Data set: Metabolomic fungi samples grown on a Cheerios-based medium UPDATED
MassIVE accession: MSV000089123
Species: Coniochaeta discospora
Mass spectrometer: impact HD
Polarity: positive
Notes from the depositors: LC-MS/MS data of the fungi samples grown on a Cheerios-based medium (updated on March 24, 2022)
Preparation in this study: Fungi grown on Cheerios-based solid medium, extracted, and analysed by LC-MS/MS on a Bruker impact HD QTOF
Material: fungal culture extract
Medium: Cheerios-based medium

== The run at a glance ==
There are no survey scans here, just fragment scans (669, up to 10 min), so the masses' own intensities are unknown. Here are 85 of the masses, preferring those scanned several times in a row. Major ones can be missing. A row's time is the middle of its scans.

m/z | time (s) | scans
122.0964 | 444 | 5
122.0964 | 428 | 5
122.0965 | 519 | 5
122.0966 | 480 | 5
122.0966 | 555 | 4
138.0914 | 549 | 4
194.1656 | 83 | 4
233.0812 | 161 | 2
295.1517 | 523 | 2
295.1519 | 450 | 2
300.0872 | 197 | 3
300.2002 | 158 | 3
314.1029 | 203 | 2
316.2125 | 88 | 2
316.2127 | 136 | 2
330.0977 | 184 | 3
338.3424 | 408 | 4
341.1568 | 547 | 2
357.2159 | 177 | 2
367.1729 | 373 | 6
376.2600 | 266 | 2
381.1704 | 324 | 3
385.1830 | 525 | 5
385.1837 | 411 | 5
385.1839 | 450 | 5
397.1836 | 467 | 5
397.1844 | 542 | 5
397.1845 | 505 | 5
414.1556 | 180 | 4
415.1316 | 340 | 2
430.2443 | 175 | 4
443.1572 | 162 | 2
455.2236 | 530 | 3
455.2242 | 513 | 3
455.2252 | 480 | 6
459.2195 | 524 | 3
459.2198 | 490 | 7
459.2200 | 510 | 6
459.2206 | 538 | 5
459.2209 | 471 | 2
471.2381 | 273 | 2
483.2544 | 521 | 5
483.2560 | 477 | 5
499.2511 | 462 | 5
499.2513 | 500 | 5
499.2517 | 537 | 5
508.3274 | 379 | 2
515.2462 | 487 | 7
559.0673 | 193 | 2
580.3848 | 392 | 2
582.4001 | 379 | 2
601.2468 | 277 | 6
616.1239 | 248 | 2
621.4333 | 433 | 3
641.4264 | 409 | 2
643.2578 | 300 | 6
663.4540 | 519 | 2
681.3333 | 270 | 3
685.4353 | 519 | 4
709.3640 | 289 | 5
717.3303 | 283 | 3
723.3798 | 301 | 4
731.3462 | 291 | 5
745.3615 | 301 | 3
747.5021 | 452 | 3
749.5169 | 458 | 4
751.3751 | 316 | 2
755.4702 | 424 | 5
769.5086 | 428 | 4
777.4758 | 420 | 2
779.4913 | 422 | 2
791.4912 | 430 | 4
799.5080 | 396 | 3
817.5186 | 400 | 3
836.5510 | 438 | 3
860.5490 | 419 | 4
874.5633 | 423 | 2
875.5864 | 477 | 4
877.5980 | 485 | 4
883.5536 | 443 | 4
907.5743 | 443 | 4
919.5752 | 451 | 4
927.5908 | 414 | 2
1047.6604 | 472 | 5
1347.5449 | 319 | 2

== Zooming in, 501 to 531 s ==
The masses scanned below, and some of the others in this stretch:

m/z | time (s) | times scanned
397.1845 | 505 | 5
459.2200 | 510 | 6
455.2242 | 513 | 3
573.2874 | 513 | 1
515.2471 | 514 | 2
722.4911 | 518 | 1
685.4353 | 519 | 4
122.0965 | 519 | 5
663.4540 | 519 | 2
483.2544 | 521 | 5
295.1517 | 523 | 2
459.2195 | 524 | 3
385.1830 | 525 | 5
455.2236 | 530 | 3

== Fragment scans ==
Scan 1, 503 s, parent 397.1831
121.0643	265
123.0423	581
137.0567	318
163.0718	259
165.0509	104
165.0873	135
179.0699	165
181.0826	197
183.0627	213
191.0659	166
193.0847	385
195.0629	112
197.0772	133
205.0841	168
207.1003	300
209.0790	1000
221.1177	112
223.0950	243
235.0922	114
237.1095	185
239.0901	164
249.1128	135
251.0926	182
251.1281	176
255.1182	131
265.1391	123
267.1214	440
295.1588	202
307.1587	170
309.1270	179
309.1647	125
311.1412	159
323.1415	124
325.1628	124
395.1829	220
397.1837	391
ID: Best ion formula, uncertain: C18H30NaO8+. A better scan would help confirm this. Estimated probability 0.74.
Peak formulas, by exact mass: 121.0643: C8H9O+ | 137.0567: C6H10NaO2+ | 179.0699: C10H11O3+ | 183.0627: C7H12NaO4+ | 193.0847: C9H14NaO3+ | 195.0629: C8H12NaO4+ | 205.0841: C10H14NaO3+ | 207.1003: C10H16NaO3+ | 221.1177: C13H17O3+ | 223.0950: C10H16NaO4+ | 237.1095: C11H18NaO4+ | 239.0901: C10H16NaO5+ | 251.1281: C14H19O4+ | 267.1214: C12H20NaO5+ | 325.1628: C15H26NaO6+ (loss of C3H4O2) | 397.1837: precursor

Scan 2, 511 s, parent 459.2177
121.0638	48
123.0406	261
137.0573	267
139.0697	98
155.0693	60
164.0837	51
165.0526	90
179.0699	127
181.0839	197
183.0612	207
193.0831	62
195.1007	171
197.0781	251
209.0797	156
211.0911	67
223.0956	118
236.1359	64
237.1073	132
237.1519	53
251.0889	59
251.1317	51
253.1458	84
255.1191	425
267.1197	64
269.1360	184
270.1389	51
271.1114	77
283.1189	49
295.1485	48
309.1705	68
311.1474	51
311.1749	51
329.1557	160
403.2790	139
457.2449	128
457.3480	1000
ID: Likely magnesium adduct ion: MgC16H38N3O8Cl+. Estimated probability 0.85.

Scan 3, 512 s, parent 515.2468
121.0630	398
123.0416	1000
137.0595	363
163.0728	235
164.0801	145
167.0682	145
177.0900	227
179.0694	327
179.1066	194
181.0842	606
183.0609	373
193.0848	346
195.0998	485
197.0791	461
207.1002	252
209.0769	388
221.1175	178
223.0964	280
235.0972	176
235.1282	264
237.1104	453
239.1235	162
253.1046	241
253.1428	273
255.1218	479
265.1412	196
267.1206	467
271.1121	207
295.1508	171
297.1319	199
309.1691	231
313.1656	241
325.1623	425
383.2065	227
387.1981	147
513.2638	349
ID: Best ion formula, uncertain: C23H40NaO11+. A better scan would help confirm this. Estimated probability 0.74.
Peak formulas, by exact mass: 121.0630: C6H10NaO+ | 137.0595: C8H9O2+ | 163.0728: C8H12NaO2+ | 167.0682: C7H12NaO3+ | 177.0900: C9H14NaO2+ | 179.1066: C11H15O2+ | 181.0842: C8H14NaO3+ | 193.0848: C9H14NaO3+ | 195.0998: C9H16NaO3+ | 197.0791: C8H14NaO4+ | 207.1002: C10H16NaO3+ | 221.1175: C13H17O3+ | 223.0964: C12H15O4+ | 235.0972: C13H15O4+ | 237.1104: C11H18NaO4+ | 253.1046: C11H18NaO5+ | 255.1218: C11H20NaO5+ | 265.1412: C13H22NaO4+ | 267.1206: C12H20NaO5+ | 271.1121: C20H15O+ | 297.1319: C13H22NaO6+ | 309.1691: C15H26NaO5+ | 313.1656: C16H25O6+ | 325.1623: C15H26NaO6+ | 383.2065: C20H31O7+

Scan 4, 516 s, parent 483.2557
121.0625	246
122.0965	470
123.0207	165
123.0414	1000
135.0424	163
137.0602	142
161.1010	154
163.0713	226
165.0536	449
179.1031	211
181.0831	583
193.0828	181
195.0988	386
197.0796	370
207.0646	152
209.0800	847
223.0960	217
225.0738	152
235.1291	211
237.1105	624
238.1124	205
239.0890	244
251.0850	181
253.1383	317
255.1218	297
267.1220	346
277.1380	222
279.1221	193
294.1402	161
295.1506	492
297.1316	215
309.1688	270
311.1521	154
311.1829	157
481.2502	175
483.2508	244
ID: Best ion formula, uncertain: C23H40NaO9+. A better scan would help confirm this.

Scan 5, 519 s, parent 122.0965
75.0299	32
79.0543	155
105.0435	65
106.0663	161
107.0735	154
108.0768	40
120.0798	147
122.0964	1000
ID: Ion C8H12N+, likely [M+H]+ of C8H11N; structure open. A better scan would help confirm this. Estimated probability 0.83.
Ranked candidates for C8H11N [M+H]+: 2,4,6-Trimethylpyridine, Cc1cc(C)nc(C)c1, p=0.17 | 3,5-Xylidine, Cc1cc(C)cc(N)c1, p=0.03 | 2,3-Xylidine, Cc1cccc(N)c1C, p=0.03 | 2,4-Dimethylaniline, Cc1ccc(N)c(C)c1, p=0.03 | other, p=0.74
Peak formulas, by exact mass: 79.0543: C6H7+ (loss of C2H5N) | 106.0663: C7H8N+ (loss of CH4) | 107.0735: C7H9N+• | 122.0964: precursor

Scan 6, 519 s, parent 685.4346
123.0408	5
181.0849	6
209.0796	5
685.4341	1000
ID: Ion formula C42H63NaO4P+; adduct and structure open. This ion alone may not settle the call.

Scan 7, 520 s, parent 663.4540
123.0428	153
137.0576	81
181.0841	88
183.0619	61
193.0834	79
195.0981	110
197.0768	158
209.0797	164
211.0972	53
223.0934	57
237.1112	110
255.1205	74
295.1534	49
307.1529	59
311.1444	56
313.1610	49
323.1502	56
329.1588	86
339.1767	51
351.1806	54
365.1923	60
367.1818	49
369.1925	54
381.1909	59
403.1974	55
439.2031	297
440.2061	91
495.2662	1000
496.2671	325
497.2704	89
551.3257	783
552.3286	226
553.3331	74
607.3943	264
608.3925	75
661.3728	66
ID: Ion formula C42H64O4P+; adduct and structure open. A better scan would help confirm this.

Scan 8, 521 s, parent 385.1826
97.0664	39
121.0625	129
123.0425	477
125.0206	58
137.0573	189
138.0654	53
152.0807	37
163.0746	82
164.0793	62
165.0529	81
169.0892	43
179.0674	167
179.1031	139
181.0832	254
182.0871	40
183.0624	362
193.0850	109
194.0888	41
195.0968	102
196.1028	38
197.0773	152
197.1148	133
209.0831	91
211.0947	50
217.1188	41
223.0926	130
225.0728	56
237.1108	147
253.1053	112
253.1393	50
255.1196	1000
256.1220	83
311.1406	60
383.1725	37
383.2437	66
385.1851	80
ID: Best ion formula, uncertain: C17H30NaO8+. Estimated probability 0.60.
Peak formulas, by exact mass: 121.0625: C6H10NaO+ | 125.0206: C4H6NaO3+ | 137.0573: C6H10NaO2+ | 165.0529: C7H10NaO3+ | 179.0674: C8H12NaO3+ | 181.0832: C8H14NaO3+ | 183.0624: C7H12NaO4+ | 197.1148: C9H18NaO3+ | 211.0947: C9H16NaO4+ | 237.1108: C11H18NaO4+ | 253.1053: C11H18NaO5+ | 385.1851: precursor

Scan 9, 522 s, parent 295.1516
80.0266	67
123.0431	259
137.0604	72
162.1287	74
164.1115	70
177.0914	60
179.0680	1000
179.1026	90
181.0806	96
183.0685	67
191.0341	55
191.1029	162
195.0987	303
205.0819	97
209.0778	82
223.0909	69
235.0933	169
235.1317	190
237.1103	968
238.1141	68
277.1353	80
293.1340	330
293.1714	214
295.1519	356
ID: Ion C14H24NaO5+, likely [M+Na]+ of C14H24O5; structure open. A better scan would help confirm this. Estimated probability 0.71.
Peak formulas, by exact mass: 137.0604: C8H9O2+ | 177.0914: C11H13O2+ | 179.0680: C8H12NaO3+ | 195.0987: C9H16NaO3+ | 235.1317: C12H20NaO3+ (loss of C2H4O2) | 237.1103: C11H18NaO4+ (loss of C3H6O) | 295.1519: precursor

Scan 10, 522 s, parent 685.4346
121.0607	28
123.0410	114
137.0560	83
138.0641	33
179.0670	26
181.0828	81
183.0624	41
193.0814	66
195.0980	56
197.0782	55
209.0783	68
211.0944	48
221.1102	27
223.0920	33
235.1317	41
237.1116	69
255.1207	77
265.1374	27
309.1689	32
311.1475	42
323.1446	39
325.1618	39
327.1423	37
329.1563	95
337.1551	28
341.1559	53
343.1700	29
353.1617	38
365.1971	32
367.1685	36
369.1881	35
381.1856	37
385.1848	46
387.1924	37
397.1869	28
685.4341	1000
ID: Best ion formula, uncertain: C42H63NaO4P+. This ion alone may not settle the call.

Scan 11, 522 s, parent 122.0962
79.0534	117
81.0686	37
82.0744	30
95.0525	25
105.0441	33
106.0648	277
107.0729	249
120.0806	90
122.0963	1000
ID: Ion C8H12N+, likely [M+H]+ of C8H11N; structure open. Estimated probability 0.89.
Ranked candidates for C8H11N [M+H]+: 2,4,6-Trimethylpyridine, Cc1cc(C)nc(C)c1, p=0.21 | 3,5-Xylidine, Cc1cc(C)cc(N)c1, p=0.04 | 2,3-Xylidine, Cc1cccc(N)c1C, p=0.03 | 2,4-Dimethylaniline, Cc1ccc(N)c(C)c1, p=0.03 | other, p=0.69
Peak formulas, by exact mass: 106.0648: C7H8N+ (loss of CH4) | 107.0729: C7H9N+• | 122.0963: precursor

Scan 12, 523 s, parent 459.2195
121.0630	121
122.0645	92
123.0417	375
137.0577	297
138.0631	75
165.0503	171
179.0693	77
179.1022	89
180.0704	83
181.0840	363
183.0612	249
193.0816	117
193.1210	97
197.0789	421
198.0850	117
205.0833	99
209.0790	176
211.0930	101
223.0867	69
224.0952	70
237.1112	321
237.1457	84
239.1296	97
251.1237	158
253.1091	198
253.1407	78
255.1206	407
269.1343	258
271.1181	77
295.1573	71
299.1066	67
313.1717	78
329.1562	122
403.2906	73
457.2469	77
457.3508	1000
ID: Likely magnesium adduct ion: MgC16H38N3O8Cl+. Estimated probability 0.85.

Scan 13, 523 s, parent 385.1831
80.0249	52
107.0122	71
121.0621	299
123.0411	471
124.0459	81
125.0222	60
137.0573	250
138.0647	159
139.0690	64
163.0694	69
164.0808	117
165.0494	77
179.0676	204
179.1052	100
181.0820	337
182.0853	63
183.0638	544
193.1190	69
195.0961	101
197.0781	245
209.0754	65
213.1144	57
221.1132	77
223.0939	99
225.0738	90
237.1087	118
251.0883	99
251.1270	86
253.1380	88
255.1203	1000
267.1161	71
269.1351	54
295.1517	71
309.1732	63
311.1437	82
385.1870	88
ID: Best ion formula, uncertain: C17H30NaO8+. Estimated probability 0.60.
Peak formulas, by exact mass: 121.0621: C6H10NaO+ | 125.0222: C4H6NaO3+ | 137.0573: C6H10NaO2+ | 179.0676: C8H12NaO3+ | 179.1052: C9H16NaO2+ | 183.0638: C7H12NaO4+ | 197.0781: C8H14NaO4+ | 223.0939: C10H16NaO4+ | 225.0738: C9H14NaO5+ | 255.1203: C11H20NaO5+ | 295.1517: C14H24NaO5+ (loss of C3H6O3) | 385.1870: precursor

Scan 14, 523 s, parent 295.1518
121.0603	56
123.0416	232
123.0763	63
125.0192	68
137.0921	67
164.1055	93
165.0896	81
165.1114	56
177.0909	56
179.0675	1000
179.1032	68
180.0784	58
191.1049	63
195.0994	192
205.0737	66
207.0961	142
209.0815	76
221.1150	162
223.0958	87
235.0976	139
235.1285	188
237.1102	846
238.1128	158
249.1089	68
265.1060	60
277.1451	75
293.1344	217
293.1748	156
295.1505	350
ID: Best ion formula, uncertain: C14H24NaO5+. Estimated probability 0.80.
Ranked candidates for C14H24O5 [M+Na]+: 1,2-bis[(4S)-2,2-dimethyl-1,3-dioxolan-4-yl]but-3-en-2-ol, C=CC(O)(CC1COC(C)(C)O1)C1COC(C)(C)O1, p=0.16 | other, p=0.84
Peak formulas, by exact mass: 165.0896: C8H14NaO2+ | 177.0909: C11H13O2+ | 179.0675: C8H12NaO3+ | 191.1049: C10H16NaO2+ | 195.0994: C9H16NaO3+ | 221.1150: C11H18NaO3+ (loss of C3H6O2) | 237.1102: C11H18NaO4+ (loss of C3H6O) | 265.1060: C12H18NaO5+ (loss of C2H6) | 295.1505: precursor

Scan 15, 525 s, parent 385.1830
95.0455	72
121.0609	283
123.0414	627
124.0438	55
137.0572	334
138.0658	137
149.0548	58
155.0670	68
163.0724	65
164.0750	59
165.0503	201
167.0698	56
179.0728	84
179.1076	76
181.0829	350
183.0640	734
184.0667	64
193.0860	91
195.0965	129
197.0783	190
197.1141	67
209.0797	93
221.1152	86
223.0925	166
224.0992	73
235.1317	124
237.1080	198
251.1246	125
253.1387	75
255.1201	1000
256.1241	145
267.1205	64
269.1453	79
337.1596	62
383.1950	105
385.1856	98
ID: Best ion formula, uncertain: C17H30NaO8+. Estimated probability 0.60.
Peak formulas, by exact mass: 137.0572: C6H10NaO2+ | 163.0724: C8H12NaO2+ | 167.0698: C9H11O3+ | 179.1076: C11H15O2+ | 183.0640: C7H12NaO4+ | 193.0860: C11H13O3+ | 197.0783: C8H14NaO4+ | 221.1152: C11H18NaO3+ | 235.1317: C12H20NaO3+ | 255.1201: C11H20NaO5+ | 267.1205: C12H20NaO5+ | 385.1856: precursor

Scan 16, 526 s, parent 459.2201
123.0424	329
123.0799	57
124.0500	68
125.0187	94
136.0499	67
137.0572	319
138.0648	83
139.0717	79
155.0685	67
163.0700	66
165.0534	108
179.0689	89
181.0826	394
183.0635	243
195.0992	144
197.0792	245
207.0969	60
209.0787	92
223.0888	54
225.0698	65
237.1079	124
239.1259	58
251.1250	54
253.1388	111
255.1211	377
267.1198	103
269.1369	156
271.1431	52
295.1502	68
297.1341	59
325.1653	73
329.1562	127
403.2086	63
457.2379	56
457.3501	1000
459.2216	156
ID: Likely magnesium adduct ion: MgC16H38N3O8Cl+. Estimated probability 0.85.

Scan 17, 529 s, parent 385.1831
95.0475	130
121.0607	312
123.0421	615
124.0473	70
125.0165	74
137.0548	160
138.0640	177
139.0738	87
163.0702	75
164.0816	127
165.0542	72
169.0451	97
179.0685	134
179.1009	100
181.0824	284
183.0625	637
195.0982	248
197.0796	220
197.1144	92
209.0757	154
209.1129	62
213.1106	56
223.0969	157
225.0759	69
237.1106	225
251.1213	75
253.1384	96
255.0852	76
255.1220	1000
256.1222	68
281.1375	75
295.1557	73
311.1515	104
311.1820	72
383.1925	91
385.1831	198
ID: Best ion formula, uncertain: C17H30NaO8+.

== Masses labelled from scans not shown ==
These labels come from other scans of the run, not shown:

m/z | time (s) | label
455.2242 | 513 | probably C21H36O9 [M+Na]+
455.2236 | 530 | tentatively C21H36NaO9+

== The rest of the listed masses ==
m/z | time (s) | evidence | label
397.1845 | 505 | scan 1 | tentatively C18H30NaO8+
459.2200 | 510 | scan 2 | probably a magnesium adduct ion
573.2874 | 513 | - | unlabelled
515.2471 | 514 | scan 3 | tentatively C23H40NaO11+
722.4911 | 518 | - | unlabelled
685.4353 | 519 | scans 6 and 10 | probably C42H63NaO4P+
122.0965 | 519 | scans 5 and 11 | probably C8H11N [M+H]+
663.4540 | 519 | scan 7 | probably C42H64O4P+
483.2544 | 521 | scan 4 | tentatively C23H40NaO9+
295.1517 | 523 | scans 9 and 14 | probably C14H24O5 [M+Na]+
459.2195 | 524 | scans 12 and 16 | probably a magnesium adduct ion
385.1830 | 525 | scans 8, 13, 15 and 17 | tentatively C17H30NaO8+